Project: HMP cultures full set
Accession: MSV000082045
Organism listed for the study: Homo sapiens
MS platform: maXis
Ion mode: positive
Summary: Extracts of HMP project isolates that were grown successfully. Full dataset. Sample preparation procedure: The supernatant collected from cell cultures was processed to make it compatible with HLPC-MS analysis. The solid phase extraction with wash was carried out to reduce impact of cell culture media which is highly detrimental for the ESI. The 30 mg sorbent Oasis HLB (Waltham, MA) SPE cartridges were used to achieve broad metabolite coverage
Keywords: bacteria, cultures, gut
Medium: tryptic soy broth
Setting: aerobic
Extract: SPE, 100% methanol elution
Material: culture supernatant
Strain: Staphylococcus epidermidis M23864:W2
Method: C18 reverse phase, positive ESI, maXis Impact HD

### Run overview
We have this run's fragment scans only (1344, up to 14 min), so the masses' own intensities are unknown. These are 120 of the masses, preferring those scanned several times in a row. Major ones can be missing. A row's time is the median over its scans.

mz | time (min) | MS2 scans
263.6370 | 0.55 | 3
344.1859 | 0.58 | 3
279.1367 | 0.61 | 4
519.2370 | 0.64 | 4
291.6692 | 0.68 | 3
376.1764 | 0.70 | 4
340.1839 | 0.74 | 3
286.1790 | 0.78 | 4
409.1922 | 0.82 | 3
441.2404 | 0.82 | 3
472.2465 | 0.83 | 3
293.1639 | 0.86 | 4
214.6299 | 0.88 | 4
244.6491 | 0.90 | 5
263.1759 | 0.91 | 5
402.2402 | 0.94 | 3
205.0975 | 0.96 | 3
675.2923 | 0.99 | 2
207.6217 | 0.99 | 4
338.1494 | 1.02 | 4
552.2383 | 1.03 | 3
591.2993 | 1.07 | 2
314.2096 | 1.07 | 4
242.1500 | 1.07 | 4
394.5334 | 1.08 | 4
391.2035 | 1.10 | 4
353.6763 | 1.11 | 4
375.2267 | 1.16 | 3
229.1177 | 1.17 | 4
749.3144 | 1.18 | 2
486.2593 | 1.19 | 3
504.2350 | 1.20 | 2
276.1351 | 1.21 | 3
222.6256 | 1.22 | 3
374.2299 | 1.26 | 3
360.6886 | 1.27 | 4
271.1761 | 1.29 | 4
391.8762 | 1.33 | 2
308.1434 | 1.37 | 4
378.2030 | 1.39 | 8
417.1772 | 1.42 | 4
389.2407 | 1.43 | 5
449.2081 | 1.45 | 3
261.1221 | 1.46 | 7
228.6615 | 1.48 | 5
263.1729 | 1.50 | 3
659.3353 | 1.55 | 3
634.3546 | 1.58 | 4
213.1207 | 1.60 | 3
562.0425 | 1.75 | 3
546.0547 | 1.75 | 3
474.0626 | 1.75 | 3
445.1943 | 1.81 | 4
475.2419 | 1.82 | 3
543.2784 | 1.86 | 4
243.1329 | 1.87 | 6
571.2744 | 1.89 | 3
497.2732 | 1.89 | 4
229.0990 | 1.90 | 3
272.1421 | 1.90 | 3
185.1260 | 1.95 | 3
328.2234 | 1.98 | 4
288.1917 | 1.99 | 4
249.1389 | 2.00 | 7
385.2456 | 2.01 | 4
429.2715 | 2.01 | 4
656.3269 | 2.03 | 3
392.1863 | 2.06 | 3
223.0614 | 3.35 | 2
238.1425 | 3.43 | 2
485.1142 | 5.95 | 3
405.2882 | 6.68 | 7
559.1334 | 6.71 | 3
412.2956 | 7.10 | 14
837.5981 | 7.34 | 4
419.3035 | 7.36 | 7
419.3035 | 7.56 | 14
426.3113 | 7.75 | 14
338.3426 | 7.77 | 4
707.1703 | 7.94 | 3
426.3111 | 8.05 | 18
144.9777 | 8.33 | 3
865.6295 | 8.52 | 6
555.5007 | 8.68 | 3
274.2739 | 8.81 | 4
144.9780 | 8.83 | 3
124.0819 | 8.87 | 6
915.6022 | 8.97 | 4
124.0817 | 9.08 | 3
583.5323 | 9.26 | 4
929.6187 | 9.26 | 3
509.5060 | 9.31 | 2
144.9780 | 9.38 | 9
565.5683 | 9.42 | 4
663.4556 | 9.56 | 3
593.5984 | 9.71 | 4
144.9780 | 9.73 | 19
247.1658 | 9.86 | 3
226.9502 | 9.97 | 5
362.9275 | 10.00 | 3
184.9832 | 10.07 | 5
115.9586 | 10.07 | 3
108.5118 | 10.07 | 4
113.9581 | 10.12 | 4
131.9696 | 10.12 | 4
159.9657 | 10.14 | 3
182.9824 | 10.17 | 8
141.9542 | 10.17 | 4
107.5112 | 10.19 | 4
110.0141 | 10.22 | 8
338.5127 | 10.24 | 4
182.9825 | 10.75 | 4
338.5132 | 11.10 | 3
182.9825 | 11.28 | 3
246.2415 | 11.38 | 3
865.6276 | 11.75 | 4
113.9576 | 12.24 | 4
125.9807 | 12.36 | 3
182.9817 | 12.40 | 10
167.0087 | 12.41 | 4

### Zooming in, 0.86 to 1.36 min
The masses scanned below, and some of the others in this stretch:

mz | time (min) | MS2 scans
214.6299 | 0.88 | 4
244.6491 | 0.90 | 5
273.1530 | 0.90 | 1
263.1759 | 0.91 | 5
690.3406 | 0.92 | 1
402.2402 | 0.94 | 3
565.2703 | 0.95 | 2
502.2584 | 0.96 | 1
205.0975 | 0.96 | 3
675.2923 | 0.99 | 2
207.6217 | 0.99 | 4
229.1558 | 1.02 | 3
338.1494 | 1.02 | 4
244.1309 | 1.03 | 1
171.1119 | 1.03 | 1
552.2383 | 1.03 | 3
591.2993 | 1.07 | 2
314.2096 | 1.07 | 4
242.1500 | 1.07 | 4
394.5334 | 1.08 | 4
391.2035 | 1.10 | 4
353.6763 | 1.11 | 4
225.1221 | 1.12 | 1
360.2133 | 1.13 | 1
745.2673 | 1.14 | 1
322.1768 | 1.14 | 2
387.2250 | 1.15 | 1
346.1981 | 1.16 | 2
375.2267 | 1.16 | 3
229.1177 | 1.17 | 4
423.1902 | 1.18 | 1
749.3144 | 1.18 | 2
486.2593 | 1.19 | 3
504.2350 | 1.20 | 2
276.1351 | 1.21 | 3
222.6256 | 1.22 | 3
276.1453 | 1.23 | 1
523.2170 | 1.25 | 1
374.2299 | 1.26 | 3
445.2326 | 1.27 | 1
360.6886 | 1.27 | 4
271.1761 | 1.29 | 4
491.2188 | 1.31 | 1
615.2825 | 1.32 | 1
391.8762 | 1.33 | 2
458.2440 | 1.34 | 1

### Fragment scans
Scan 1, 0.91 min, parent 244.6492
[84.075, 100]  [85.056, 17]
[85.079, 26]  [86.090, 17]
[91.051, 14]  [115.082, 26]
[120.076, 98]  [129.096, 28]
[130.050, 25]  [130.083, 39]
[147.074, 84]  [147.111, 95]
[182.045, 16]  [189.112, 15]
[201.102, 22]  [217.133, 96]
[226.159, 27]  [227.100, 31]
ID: Not annotated.

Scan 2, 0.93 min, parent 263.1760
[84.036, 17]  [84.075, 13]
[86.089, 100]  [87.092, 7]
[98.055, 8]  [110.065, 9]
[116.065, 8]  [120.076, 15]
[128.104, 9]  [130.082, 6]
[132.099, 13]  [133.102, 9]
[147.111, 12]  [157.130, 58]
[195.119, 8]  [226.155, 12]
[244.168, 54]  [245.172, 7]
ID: By mass alone: 147.111 C6H15N2O2+.

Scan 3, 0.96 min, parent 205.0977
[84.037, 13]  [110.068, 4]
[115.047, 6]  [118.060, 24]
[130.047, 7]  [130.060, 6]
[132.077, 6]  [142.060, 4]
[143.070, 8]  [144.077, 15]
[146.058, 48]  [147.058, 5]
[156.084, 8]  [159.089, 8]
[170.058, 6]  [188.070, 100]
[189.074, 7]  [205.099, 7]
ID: The ion is C11H13N2O2+. This scan alone may not settle the call. Much of the strong signal is not assigned to this ion.

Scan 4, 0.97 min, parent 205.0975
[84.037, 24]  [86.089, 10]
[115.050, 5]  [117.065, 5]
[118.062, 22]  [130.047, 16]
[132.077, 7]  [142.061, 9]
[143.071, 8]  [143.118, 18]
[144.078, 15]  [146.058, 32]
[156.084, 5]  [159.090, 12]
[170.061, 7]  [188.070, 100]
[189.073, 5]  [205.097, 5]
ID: Likely formula C11H12N2O2 ([M+H]+, ion C11H13N2O2+). Much of the strong signal is not assigned to this ion.

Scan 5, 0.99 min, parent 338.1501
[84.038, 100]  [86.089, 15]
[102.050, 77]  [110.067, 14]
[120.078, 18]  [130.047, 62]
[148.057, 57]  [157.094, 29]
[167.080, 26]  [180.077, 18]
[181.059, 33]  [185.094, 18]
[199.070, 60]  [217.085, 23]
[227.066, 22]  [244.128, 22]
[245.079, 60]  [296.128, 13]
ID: No annotation.

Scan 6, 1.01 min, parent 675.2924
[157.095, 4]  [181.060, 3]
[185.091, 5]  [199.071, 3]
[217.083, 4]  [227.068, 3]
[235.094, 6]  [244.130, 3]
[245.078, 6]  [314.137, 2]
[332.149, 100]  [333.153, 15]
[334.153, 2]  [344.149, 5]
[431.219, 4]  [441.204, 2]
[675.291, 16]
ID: Not annotated.

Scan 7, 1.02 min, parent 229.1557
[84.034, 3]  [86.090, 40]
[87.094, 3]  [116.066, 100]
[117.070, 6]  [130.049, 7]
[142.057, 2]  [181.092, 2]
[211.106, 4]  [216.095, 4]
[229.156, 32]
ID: Likely formula C11H20N2O3 ([M+H]+, ion C11H21N2O3+). Much of the strong signal is not assigned to this ion.

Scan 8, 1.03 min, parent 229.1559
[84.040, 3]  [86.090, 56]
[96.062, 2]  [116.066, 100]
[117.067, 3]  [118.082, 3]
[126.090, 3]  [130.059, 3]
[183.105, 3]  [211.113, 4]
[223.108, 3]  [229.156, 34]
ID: Likely formula C11H20N2O3 ([M+H]+, ion C11H21N2O3+). Much of the strong signal is not assigned to this ion.

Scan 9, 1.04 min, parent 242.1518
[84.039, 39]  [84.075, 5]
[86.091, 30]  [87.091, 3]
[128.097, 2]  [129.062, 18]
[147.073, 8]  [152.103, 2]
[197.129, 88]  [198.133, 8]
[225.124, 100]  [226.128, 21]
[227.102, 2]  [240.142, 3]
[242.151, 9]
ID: Tentatively CC(C)CC1NC(=O)C(CCC(N)=O)NC1=O or a related isomer (C11H19N3O3, [M+H]+). This scan alone may not settle the call.
Peak assignments:
  m/z 242.151 precursor
  m/z 225.124 C11H17N2O3+ (NH3 lost)
  m/z 197.129 C10H17N2O2+ (CH3NO lost)

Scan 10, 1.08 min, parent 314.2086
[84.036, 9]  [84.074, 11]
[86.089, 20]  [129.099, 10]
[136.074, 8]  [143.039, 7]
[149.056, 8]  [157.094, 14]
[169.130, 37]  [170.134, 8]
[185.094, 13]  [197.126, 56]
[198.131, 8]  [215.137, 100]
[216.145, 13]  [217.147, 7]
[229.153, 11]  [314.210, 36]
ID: The ion is C15H28N3O4+. This scan alone may not settle the call.

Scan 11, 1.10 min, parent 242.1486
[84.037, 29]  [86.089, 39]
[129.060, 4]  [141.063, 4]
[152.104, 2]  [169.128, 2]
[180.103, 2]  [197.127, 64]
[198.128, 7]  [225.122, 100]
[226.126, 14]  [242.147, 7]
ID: Likely formula C11H19N3O3 ([M+H]+, ion C11H20N3O3+).
Peak assignments:
  m/z 242.147 precursor
  m/z 225.122 C11H17N2O3+ (NH3 lost)
  m/z 197.127 C10H17N2O2+ (CH3NO lost)

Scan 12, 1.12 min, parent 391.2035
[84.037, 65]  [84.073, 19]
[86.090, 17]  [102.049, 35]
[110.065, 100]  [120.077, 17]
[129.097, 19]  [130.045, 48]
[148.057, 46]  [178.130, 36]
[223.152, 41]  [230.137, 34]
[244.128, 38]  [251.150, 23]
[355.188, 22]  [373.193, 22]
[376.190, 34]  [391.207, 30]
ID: Losses from the precursor: H2O to 373.193.

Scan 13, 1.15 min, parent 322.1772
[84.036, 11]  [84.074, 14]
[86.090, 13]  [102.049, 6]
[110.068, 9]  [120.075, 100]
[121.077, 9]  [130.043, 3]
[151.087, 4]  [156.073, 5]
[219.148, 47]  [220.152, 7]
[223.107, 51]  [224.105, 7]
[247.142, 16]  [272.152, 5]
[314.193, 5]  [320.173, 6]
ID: The ion is C16H24N3O4+. This scan alone may not settle the call. Much of the strong signal is not assigned to this ion.

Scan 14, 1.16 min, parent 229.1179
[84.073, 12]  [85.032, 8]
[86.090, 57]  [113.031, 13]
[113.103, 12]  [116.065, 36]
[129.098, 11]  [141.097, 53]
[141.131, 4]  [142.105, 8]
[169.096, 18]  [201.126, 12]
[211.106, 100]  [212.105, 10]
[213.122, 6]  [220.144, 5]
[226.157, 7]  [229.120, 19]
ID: Likely formula C10H16N2O4 ([M+H]+, ion C10H17N2O4+). Much of the strong signal is not assigned to this ion.

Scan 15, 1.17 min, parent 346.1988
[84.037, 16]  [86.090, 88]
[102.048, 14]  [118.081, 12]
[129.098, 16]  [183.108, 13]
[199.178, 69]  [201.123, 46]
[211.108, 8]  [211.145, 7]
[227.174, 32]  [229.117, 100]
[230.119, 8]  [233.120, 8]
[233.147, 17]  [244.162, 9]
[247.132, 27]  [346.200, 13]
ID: Likely formula C15H27N3O6 ([M+H]+, ion C15H28N3O6+).

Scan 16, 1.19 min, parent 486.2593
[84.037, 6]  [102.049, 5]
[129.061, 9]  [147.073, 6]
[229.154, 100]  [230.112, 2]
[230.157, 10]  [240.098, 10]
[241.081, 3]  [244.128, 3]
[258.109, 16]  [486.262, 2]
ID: Tentative composition C21H36N5O8+.
Peak assignments:
  m/z 258.109 C10H16N3O5+
  m/z 240.098 C10H14N3O4+
  m/z 229.154 C11H21N2O3+

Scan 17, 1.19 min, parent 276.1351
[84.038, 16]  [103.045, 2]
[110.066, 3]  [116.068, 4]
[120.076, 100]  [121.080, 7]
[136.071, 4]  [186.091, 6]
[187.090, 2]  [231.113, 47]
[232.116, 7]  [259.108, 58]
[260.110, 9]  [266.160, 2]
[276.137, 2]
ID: Tentative composition C14H18N3O3+.
Peak assignments:
  m/z 259.108 C14H15N2O3+ (NH3 lost)
  m/z 231.113 C13H15N2O2+ (CH3NO lost)
  m/z 186.091 C12H12NO+ (C2H6N2O2 lost)
  m/z 120.076 C3H10N3O2+ (C11H8O lost)
Ranked candidates for C14H17N3O3 [M+H]+:
  Cyclo(S-Phe-S-Gln), NC(=O)CCC1NC(=O)C(Cc2ccccc2)NC1=O (45%)
  none of these (55%)

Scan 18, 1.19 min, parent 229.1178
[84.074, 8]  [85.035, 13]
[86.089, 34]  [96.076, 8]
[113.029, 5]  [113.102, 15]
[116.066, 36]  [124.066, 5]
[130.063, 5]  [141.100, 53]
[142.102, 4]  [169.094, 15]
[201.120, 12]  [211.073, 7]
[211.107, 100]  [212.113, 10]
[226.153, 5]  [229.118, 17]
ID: Tentative composition C10H17N2O4+.

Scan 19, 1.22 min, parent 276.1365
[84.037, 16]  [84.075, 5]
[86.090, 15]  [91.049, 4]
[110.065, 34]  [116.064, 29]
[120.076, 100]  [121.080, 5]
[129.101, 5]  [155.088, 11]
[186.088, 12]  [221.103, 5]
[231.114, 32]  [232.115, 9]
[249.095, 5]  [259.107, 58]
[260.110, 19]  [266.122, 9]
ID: Tentative composition C14H18N3O3+.
Peak assignments:
  m/z 259.107 C14H15N2O3+ (NH3 lost)
  m/z 231.114 C13H15N2O2+ (CH3NO lost)
  m/z 129.101 C6H13N2O+ (C8H5NO2 lost)
  m/z 120.076 C3H10N3O2+ (C11H8O lost)

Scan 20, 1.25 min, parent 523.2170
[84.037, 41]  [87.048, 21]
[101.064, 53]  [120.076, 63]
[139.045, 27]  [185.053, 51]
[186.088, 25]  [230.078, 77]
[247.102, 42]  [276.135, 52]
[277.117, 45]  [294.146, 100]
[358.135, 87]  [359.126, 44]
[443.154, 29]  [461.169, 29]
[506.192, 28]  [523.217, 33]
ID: Likely formula C22H30N6O9 ([M+H]+, ion C22H31N6O9+).
Peak assignments:
  m/z 523.217 precursor
  m/z 461.169 C21H25N4O8+ (CH6N2O lost)
  m/z 359.126 C19H15N6O2+
  m/z 358.135 C13H20N5O7+ (C9H11NO2 lost)
  m/z 277.117 C14H17N2O4+
  m/z 247.102 C8H15N4O5+
  m/z 120.076 C3H10N3O2+
Ranked candidates for C22H30N6O9 [M+H]+:
  NC(=O)CCC(NC(=O)C(CC(=O)O)NC(=O)C(N)CC(N)=O)C(=O)NC(Cc1ccccc1)C(=O)O (in silico) (9%)
  NC(=O)CCC(NC(=O)C(CC(N)=O)NC(=O)C(N)CC(=O)O)C(=O)NC(Cc1ccccc1)C(=O)O (in silico) (5%)
  none of these (86%)

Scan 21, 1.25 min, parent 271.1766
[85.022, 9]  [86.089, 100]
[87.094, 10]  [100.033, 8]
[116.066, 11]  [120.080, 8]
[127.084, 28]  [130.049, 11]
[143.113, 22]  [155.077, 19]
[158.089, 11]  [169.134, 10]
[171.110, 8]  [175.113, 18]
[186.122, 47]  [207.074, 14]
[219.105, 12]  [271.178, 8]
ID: By mass alone: 169.134 C9H17N2O+, 130.049 C5H8NO3+.

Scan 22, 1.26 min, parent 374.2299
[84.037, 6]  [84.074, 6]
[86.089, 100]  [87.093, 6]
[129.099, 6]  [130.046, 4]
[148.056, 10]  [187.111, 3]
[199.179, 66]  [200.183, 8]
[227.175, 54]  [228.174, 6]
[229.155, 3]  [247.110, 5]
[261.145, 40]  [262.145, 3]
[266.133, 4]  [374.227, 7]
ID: Likely formula C17H31N3O6 ([M+H]+, ion C17H32N3O6+).
Peak assignments:
  m/z 374.227 precursor
  m/z 266.133 C9H20N3O6+ (C8H12 lost)
  m/z 261.145 C11H21N2O5+ (C6H11NO lost)
  m/z 228.174 C16H22N+
  m/z 227.175 C12H23N2O2+ (C5H9NO4 lost)
  m/z 199.179 C11H23N2O+ (C6H9NO5 lost)
Ranked candidates for C17H31N3O6 [M+H]+:
  Leu-Leu-Glu, CC(C)CC(N)C(=O)NC(CC(C)C)C(=O)NC(CCC(=O)O)C(=O)O (11%)
  Ile-Leu-Glu, CCC(C)C(N)C(=O)NC(CC(C)C)C(=O)NC(CCC(=O)O)C(=O)O (8%)
  Leu-Ile-Glu, CCC(C)C(NC(=O)C(N)CC(C)C)C(=O)NC(CCC(=O)O)C(=O)O (4%)
  Ile-Ile-Glu, CCC(C)C(N)C(=O)NC(C(=O)NC(CCC(=O)O)C(=O)O)C(C)CC (4%)
  none of these (73%)

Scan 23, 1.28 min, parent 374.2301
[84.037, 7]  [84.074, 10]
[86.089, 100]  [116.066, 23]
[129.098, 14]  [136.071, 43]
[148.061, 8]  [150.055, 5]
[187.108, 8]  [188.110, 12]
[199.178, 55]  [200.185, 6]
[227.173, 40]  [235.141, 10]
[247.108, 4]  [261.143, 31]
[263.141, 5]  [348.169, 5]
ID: Likely formula C17H31N3O6 ([M+H]+, ion C17H32N3O6+). Much of the strong signal is not assigned to this ion.

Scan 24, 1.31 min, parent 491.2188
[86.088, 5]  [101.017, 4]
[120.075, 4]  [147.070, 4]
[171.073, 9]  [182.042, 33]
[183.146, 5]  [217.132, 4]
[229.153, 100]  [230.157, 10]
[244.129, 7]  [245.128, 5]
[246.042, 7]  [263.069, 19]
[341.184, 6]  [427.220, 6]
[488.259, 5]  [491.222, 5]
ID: Likely formula C20H34N4O8S ([M+H]+, ion C20H35N4O8S+).
Peak assignments:
  m/z 341.184 C12H29N4O5S+ (C8H6O3 lost)
  m/z 246.042 C9H12NO5S+
  m/z 245.128 C14H17N2O2+
  m/z 244.129 C10H18N3O4+
  m/z 229.153 C11H21N2O3+
  m/z 101.017 C3H5N2S+

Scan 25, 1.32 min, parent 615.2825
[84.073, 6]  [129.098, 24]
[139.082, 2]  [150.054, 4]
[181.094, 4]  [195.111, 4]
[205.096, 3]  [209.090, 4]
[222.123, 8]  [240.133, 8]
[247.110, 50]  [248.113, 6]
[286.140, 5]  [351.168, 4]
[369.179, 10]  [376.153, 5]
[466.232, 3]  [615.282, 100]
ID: Likely formula C26H42N6O9S ([M+H]+, ion C26H43N6O9S+).
Peak assignments:
  m/z 615.282 precursor
  m/z 286.140 C12H20N3O5+
  m/z 240.133 C11H18N3O3+
  m/z 222.123 C11H16N3O2+
  m/z 205.096 C11H13N2O2+
  m/z 150.054 C8H8NO2+
Ranked candidates for C26H42N6O9S [M+H]+:
  CSCCC(NC(=O)C1CCCN1C(=O)C(CCC(=O)O)NC(=O)C(CCCCN)NC(=O)C1CCC(=O)N1)C(=O)O (in silico) (23%)
  none of these (77%)

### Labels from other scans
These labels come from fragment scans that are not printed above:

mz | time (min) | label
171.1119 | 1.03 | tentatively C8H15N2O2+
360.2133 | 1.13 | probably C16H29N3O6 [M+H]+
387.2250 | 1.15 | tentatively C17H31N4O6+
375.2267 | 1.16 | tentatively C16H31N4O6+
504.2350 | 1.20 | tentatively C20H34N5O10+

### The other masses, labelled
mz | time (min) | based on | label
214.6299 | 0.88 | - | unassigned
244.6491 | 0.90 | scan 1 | unassigned
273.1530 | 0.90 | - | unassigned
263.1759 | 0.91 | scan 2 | unassigned
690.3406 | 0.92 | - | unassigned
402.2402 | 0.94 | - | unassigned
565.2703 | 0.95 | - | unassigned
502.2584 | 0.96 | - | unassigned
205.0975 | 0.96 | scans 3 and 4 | probably C11H12N2O2 [M+H]+ (the spectrum may be mixed)
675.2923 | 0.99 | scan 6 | unassigned
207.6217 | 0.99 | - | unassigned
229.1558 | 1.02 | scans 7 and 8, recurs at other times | probably C11H20N2O3 [M+H]+ (the spectrum may be mixed) (perhaps background, or a peak's tail)
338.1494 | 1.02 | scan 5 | unassigned
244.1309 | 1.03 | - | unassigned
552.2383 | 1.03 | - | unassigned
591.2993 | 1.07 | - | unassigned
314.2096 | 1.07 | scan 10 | probably C15H28N3O4+
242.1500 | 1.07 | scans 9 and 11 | tentatively CC(C)CC1NC(=O)C(CCC(N)=O)NC1=O or an isomer, C11H19N3O3 [M+H]+
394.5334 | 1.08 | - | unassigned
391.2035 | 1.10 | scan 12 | unassigned
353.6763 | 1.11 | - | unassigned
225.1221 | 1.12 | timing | probably [M+H-NH3]+ of the molecule that gives 242.1500 (tentatively CC(C)CC1NC(=O)C(CCC(N)=O)NC1=O or an isomer)
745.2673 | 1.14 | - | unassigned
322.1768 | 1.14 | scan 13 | probably C16H24N3O4+ (the spectrum may be mixed)
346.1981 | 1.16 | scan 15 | probably C15H27N3O6 [M+H]+
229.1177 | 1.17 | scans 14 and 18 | probably C10H16N2O4 [M+H]+ (the spectrum may be mixed)
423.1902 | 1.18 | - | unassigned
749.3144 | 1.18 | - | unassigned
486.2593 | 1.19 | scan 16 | tentatively C21H36N5O8+
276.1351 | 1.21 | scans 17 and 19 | tentatively C14H18N3O3+
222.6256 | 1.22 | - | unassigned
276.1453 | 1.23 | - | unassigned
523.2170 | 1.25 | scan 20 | probably C22H30N6O9 [M+H]+
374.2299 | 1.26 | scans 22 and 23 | probably C17H31N3O6 [M+H]+
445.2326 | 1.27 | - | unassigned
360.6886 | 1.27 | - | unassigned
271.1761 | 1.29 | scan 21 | unassigned
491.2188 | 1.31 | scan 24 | probably C20H34N4O8S [M+H]+
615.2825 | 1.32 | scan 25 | probably C26H42N6O9S [M+H]+
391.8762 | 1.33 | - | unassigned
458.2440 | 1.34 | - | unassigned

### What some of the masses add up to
- At 1.07 min, 2 masses probably come from one molecule, tentatively CC(C)CC1NC(=O)C(CCC(N)=O)NC1=O or an isomer (C11H19N3O3): 242.1500 [M+H]+ and 225.1221 [M+H-NH3]+.